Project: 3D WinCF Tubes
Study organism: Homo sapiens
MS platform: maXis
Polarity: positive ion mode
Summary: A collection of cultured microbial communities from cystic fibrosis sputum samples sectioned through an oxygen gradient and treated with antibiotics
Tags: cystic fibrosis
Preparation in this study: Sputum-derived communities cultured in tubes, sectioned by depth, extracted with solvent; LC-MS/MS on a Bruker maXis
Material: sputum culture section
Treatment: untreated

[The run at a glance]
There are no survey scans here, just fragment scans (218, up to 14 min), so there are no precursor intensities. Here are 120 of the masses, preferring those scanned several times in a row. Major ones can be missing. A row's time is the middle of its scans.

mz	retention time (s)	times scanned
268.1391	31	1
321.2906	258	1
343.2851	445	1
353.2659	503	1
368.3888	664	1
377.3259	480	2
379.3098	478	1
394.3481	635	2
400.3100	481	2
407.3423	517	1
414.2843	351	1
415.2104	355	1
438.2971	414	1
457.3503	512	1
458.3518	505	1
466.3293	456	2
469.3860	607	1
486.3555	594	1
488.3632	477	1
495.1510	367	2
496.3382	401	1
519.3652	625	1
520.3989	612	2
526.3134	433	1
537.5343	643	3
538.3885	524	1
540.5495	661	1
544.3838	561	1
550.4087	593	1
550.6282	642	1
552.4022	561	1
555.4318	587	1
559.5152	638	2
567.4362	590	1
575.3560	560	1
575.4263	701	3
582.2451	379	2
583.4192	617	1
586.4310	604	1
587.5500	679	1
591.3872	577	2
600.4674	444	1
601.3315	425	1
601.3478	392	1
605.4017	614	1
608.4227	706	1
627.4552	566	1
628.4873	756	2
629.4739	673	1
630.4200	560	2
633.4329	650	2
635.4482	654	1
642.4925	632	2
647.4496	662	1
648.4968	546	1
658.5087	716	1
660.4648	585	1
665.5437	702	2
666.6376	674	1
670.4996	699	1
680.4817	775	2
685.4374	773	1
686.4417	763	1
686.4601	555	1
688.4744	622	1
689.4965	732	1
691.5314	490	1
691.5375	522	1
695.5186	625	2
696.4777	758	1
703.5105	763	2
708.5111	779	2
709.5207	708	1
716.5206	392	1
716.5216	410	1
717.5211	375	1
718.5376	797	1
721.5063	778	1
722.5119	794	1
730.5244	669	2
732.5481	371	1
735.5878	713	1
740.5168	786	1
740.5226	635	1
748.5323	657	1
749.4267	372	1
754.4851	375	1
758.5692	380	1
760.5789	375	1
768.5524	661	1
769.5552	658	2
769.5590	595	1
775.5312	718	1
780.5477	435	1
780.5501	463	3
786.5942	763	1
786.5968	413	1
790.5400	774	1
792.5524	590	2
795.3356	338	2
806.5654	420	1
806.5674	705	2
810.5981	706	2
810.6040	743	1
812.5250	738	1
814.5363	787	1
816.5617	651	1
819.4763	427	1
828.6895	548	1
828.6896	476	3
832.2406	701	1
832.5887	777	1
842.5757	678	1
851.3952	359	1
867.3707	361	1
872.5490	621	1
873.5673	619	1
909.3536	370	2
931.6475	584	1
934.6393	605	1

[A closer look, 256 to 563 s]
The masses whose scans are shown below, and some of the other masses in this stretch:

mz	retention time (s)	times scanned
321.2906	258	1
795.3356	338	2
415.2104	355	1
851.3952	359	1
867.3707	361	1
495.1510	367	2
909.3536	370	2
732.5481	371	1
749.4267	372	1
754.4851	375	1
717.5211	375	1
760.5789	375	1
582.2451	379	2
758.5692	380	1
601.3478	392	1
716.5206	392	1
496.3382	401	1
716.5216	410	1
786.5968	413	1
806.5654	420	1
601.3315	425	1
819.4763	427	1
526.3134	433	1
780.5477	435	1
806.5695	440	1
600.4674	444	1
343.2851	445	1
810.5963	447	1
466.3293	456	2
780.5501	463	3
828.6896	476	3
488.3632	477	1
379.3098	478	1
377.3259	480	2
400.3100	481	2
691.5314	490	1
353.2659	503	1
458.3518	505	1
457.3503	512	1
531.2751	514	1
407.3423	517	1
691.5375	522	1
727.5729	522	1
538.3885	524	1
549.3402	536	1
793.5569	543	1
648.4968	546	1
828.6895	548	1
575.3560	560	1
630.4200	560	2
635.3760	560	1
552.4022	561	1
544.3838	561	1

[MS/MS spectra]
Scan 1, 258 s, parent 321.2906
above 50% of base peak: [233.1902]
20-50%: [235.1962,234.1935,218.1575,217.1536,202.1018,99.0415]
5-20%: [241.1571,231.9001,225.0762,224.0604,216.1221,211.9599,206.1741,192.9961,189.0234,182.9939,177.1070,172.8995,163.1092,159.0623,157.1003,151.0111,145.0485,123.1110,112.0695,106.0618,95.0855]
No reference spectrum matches. No formula scored well. By mass alone: 95.0855 C7H11+.

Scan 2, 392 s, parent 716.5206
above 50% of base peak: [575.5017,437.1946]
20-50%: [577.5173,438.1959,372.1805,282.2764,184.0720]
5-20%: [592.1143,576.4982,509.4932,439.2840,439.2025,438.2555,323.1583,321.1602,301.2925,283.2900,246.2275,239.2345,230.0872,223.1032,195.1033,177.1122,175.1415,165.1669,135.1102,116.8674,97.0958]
Best ion formula, uncertain: C39H75NO8P+.

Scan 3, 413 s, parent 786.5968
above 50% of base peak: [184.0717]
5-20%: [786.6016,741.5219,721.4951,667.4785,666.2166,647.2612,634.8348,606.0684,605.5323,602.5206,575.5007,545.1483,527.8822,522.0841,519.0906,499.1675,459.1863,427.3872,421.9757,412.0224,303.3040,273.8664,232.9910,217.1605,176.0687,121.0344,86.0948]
Fragments are those of a phosphatidylcholine. Mass fits PC 36:2, C44H84NO8P, as [M+H]+. Sum composition; the individual chains are not resolved.
Assigned peaks: 86.0948 C5H12N+ | 176.0687 C10H10NO2+ | 303.3040 C22H39+ | 575.5007 C37H67O4+ | 602.5206 C35H73NO4P+ | 786.6016 precursor

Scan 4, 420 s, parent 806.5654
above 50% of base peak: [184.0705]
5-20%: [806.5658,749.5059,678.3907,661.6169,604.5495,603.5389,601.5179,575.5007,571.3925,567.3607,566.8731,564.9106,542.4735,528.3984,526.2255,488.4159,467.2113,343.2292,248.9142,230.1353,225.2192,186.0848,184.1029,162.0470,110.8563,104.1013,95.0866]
[M+H]+ of PC 38:6, C46H80NO8P (rule-based lipid annotation). Only the total of carbons and double bonds is known.
Assigned peaks: 225.2192 C15H29O+ | 542.4735 C32H64NO5+ | 575.5007 C37H67O4+ | 601.5179 C39H69O4+ | 749.5059 C43H74O8P+ (C3H7N lost) | 806.5658 precursor

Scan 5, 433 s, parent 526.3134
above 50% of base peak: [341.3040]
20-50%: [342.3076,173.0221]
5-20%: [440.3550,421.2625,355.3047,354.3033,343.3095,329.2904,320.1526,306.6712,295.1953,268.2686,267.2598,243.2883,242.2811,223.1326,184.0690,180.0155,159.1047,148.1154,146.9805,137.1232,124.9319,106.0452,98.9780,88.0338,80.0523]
The ion is C24H49NO9P+.

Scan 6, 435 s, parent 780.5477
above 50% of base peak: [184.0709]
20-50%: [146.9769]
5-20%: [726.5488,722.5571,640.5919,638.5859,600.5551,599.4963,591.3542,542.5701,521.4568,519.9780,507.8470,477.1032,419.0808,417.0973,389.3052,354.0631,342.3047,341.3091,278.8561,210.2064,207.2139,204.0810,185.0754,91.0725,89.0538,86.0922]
Tentatively the lipid PC 36:5 (C44H78NO8P, [M+H]+).
Assigned peaks: 204.0810 C15H10N+ | 389.3052 C25H41O3+ | 521.4568 C33H61O4+ | 600.5551 C36H74NO5+ | 638.5859 C43H76NO2+

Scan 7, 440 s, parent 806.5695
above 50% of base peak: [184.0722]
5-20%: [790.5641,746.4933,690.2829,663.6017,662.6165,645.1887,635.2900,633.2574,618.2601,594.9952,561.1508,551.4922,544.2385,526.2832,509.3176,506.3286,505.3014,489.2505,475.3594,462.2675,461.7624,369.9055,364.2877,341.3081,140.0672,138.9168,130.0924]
Level 3: PC 38:6 | C46H80NO8P | [M+H]+.
Assigned peaks: 509.3176 C25H50O8P+

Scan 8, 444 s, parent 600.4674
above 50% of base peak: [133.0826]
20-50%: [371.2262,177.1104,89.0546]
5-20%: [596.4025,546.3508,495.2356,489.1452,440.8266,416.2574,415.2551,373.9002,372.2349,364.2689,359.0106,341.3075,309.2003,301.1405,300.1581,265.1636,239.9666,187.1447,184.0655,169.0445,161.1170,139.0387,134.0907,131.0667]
The ion is C30H66NO10+. Some main peaks are unassigned, so the spectrum may be mixed.

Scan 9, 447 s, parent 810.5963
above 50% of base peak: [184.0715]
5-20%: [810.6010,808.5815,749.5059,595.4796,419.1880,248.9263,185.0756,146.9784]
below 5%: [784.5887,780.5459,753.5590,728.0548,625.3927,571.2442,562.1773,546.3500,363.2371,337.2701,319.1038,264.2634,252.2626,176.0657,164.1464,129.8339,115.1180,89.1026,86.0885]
Probably PC 38:4, C46H84NO8P, as [M+H]+.
Assigned peaks: 337.2701 C21H37O3+ | 546.3500 C28H53NO7P+ | 595.4796 C36H68O4P+ | 780.5459 C44H79NO8P+ (C2H6 lost) | 784.5887 C44H83NO8P+ (C2H2 lost) | 810.6010 precursor

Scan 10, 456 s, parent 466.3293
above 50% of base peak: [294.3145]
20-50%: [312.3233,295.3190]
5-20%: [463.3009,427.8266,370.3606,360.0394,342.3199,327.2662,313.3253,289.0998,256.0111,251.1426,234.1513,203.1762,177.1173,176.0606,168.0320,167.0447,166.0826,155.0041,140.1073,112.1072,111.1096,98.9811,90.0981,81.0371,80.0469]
Best ion formula, uncertain: C23H49NO6P+.
Assigned peaks: 140.1073 C8H14NO+ | 167.0447 C5H12O4P+ | 294.3145 C20H40N+ | 312.3233 C20H42NO+

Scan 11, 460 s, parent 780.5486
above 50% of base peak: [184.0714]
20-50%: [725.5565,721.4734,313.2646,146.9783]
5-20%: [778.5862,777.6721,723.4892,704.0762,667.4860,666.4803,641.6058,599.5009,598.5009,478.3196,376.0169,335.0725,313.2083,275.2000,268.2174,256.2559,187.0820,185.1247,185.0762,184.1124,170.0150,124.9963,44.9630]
Tentatively the lipid PC 36:5 (C44H78NO8P, [M+H]+).
Assigned peaks: 184.1124 C13H14N+ | 275.2000 C18H27O2+ | 599.5009 C39H67O4+ | 666.4803 C38H69NO6P+ | 721.4734 C41H70O8P+ (C3H9N lost) | 723.4892 C41H72O8P+ (C3H7N lost)

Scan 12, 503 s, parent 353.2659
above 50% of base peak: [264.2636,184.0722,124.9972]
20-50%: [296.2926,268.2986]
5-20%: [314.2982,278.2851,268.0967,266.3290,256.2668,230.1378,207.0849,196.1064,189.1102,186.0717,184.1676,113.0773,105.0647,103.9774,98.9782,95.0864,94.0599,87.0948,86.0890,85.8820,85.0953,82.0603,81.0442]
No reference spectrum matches. No formula scored well. By mass alone: 105.0647 C3H9N2O2+, 95.0864 C7H11+.

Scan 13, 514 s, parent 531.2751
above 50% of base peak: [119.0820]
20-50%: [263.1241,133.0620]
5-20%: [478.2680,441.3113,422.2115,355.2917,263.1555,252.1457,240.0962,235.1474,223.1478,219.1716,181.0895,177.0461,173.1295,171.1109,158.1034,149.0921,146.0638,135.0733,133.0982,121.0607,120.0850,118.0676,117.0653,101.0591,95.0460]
Best ion formula, uncertain: C22H39N6O9+. The call may need more than this one scan.
Assigned peaks: 101.0591 C5H9O2+ | 117.0653 C4H9N2O2+ | 119.0820 C4H11N2O2+ | 121.0607 C3H9N2O3+ | 149.0921 C5H13N2O3+ | 158.1034 C5H12N5O+ | 223.1478 C17H19+ | 235.1474 C18H19+ | 240.0962 C10H14N3O4+ | 252.1457 C11H18N5O2+ | 263.1555 C18H19N2+ | 355.2917 C20H39N2O3+ | 422.2115 C17H32N3O9+

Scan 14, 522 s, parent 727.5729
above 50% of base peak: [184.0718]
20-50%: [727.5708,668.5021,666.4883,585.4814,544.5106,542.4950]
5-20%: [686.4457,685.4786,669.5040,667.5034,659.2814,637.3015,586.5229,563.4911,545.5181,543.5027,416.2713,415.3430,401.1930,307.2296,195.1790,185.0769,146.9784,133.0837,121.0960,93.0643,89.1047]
Tentatively the lipid SM 36:2;O3 (C41H81N2O7P, [M+H-H2O]+).
Assigned peaks: 93.0643 C2H9N2O2+ | 121.0960 C4H13N2O2+ | 667.5034 C39H72O6P+ (C2H8N2 lost) | 668.5021 C38H71NO6P+ (C3H9N lost) | 727.5708 precursor

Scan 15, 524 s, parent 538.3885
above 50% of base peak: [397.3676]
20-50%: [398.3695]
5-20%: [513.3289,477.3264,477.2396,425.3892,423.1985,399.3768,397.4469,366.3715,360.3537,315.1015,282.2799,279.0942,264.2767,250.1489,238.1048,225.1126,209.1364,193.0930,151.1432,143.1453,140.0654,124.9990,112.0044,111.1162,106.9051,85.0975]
[M+H]+ of LPE 22:0, C27H56NO7P (rule-based lipid annotation).
Assigned peaks: 111.1162 C8H15+ | 225.1126 C12H17O4+ | 238.1048 C12H16NO4+ | 282.2799 C18H36NO+ | 366.3715 C24H48NO+ | 397.3676 C25H49O3+

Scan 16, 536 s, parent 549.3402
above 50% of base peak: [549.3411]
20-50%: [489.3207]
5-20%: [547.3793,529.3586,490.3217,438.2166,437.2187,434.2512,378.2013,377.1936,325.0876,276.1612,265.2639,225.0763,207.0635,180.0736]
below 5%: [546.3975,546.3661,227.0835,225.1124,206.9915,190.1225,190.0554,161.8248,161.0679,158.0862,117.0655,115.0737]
The ion is C29H50NaO8+. A better scan would help confirm this.

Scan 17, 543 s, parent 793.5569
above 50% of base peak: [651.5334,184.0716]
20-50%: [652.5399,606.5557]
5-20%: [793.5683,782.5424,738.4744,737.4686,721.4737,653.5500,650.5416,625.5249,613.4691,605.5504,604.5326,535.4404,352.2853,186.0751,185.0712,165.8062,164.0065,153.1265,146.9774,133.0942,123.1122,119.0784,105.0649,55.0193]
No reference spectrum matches. No formula scored well. Neutral losses: C2H8NO4P to 652.5399. By mass alone: 105.0649 C3H9N2O2+.

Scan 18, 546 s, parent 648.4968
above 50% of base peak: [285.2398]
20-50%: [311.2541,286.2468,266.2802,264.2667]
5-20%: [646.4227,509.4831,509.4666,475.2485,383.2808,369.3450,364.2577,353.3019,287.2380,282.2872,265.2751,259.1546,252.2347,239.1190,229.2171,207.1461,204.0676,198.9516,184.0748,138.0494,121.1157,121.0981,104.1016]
Best ion formula, uncertain: C35H71NO7P+. Likely class: Glycerophospholipids.
Assigned peaks: 229.2171 C14H29O2+ | 264.2667 C18H34N+ | 285.2398 C17H33O3+ | 287.2380 C20H31O+ | 353.3019 C22H41O3+ | 364.2577 C18H39NO4P+

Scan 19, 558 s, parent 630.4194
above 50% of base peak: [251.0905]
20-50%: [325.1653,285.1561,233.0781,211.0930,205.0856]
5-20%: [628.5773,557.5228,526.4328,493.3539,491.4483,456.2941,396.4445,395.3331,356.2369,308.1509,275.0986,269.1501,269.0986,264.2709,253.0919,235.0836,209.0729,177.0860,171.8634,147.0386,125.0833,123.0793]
Best ion formula, uncertain: C33H60NO10+. A better scan would help confirm this.
Assigned peaks: 123.0793 C8H11O+ | 205.0856 C12H13O3+ | 233.0781 C13H13O4+ | 251.0905 C13H15O5+ | 253.0919 C9H17O8+ | 308.1509 C16H22NO5+ | 325.1653 C17H25O6+ | 456.2941 C24H42NO7+

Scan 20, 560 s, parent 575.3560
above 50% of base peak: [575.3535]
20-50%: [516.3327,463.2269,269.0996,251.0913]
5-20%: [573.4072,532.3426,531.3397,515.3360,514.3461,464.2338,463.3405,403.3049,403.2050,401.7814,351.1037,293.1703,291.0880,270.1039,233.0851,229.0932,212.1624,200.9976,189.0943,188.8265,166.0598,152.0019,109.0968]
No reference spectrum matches. No formula scored well. Neutral losses: C2H4O2 to 515.3360.

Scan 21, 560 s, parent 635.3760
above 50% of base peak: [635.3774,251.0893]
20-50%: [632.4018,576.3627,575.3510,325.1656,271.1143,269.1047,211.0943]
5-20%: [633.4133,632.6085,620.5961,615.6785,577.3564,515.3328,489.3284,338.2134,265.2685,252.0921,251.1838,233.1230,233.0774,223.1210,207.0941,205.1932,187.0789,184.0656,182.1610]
Best ion formula, uncertain: C33H56NaO10+. Another ion of the same compound would help confirm this.
Assigned peaks: 233.0774 C11H14NaO4+ | 251.1838 C12H27O5+ | 325.1656 C17H25O6+ | 575.3510 C31H52NaO8+ (C2H4O2 lost) | 635.3774 precursor

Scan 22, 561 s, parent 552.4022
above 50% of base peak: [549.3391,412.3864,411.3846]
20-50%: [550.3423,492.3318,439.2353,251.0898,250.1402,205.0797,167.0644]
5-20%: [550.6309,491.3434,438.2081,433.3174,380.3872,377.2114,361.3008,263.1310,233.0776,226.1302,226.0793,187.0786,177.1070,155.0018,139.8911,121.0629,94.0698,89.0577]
Lipid: LPE 23:0 (C28H58NO7P, [M+H]+). Branching and the place of the chain on the backbone are not determined.
Assigned peaks: 233.0776 C6H18O7P+ | 380.3872 C25H50NO+ | 411.3846 C26H51O3+

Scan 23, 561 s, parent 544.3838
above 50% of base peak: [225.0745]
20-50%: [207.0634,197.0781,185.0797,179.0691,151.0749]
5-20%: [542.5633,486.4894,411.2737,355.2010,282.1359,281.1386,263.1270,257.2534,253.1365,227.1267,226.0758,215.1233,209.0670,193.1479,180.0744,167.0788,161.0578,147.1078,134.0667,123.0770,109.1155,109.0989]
Best ion formula, uncertain: C29H54NO8+. A better scan would help confirm this.
Assigned peaks: 151.0749 C9H11O2+ | 161.0578 C10H9O2+ | 179.0691 C10H11O3+ | 185.0797 C9H13O4+ | 207.0634 C11H11O4+ | 225.0745 C11H13O5+ | 227.1267 C12H19O4+ | 263.1270 C15H19O4+ | 281.1386 C15H21O5+ | 411.2737 C23H39O6+

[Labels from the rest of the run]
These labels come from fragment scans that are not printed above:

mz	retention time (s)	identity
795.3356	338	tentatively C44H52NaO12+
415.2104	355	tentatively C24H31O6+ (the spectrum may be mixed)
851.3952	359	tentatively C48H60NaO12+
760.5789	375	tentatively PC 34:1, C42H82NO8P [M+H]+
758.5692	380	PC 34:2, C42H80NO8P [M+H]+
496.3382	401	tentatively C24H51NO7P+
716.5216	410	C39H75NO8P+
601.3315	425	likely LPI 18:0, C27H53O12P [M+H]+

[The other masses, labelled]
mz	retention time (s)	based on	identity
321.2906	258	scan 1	unlabelled
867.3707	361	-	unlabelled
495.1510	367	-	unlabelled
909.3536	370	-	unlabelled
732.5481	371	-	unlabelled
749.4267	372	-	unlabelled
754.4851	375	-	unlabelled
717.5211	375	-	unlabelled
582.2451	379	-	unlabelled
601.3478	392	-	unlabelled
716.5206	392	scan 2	tentatively C39H75NO8P+
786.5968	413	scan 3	PC 36:2, C44H84NO8P [M+H]+
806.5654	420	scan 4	PC 38:6, C46H80NO8P [M+H]+
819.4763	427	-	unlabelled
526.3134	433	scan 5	probably C24H49NO9P+
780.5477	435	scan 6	tentatively PC 36:5, C44H78NO8P [M+H]+
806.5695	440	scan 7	PC 38:6, C46H80NO8P [M+H]+
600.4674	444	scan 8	probably C30H66NO10+ (the spectrum may be mixed)
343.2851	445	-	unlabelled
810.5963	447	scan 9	likely PC 38:4, C46H84NO8P [M+H]+
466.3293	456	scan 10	tentatively C23H49NO6P+
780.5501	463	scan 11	tentatively PC 36:5, C44H78NO8P [M+H]+
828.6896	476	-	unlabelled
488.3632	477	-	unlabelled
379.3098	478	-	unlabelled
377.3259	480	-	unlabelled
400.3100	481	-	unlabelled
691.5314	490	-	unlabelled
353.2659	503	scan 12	unlabelled
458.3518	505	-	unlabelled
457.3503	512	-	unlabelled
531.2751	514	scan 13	tentatively C22H39N6O9+
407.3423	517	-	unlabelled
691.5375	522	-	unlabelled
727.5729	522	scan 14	tentatively SM 36:2;O3, C41H81N2O7P [M+H-H2O]+
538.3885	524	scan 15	LPE 22:0, C27H56NO7P [M+H]+
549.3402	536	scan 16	probably C29H50NaO8+
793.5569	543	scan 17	unlabelled
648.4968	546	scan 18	tentatively C35H71NO7P+
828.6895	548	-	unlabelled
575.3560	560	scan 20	unlabelled
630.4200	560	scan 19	tentatively C33H60NO10+
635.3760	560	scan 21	tentatively C33H56NaO10+
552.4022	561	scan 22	LPE 23:0, C28H58NO7P [M+H]+
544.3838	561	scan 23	tentatively C29H54NO8+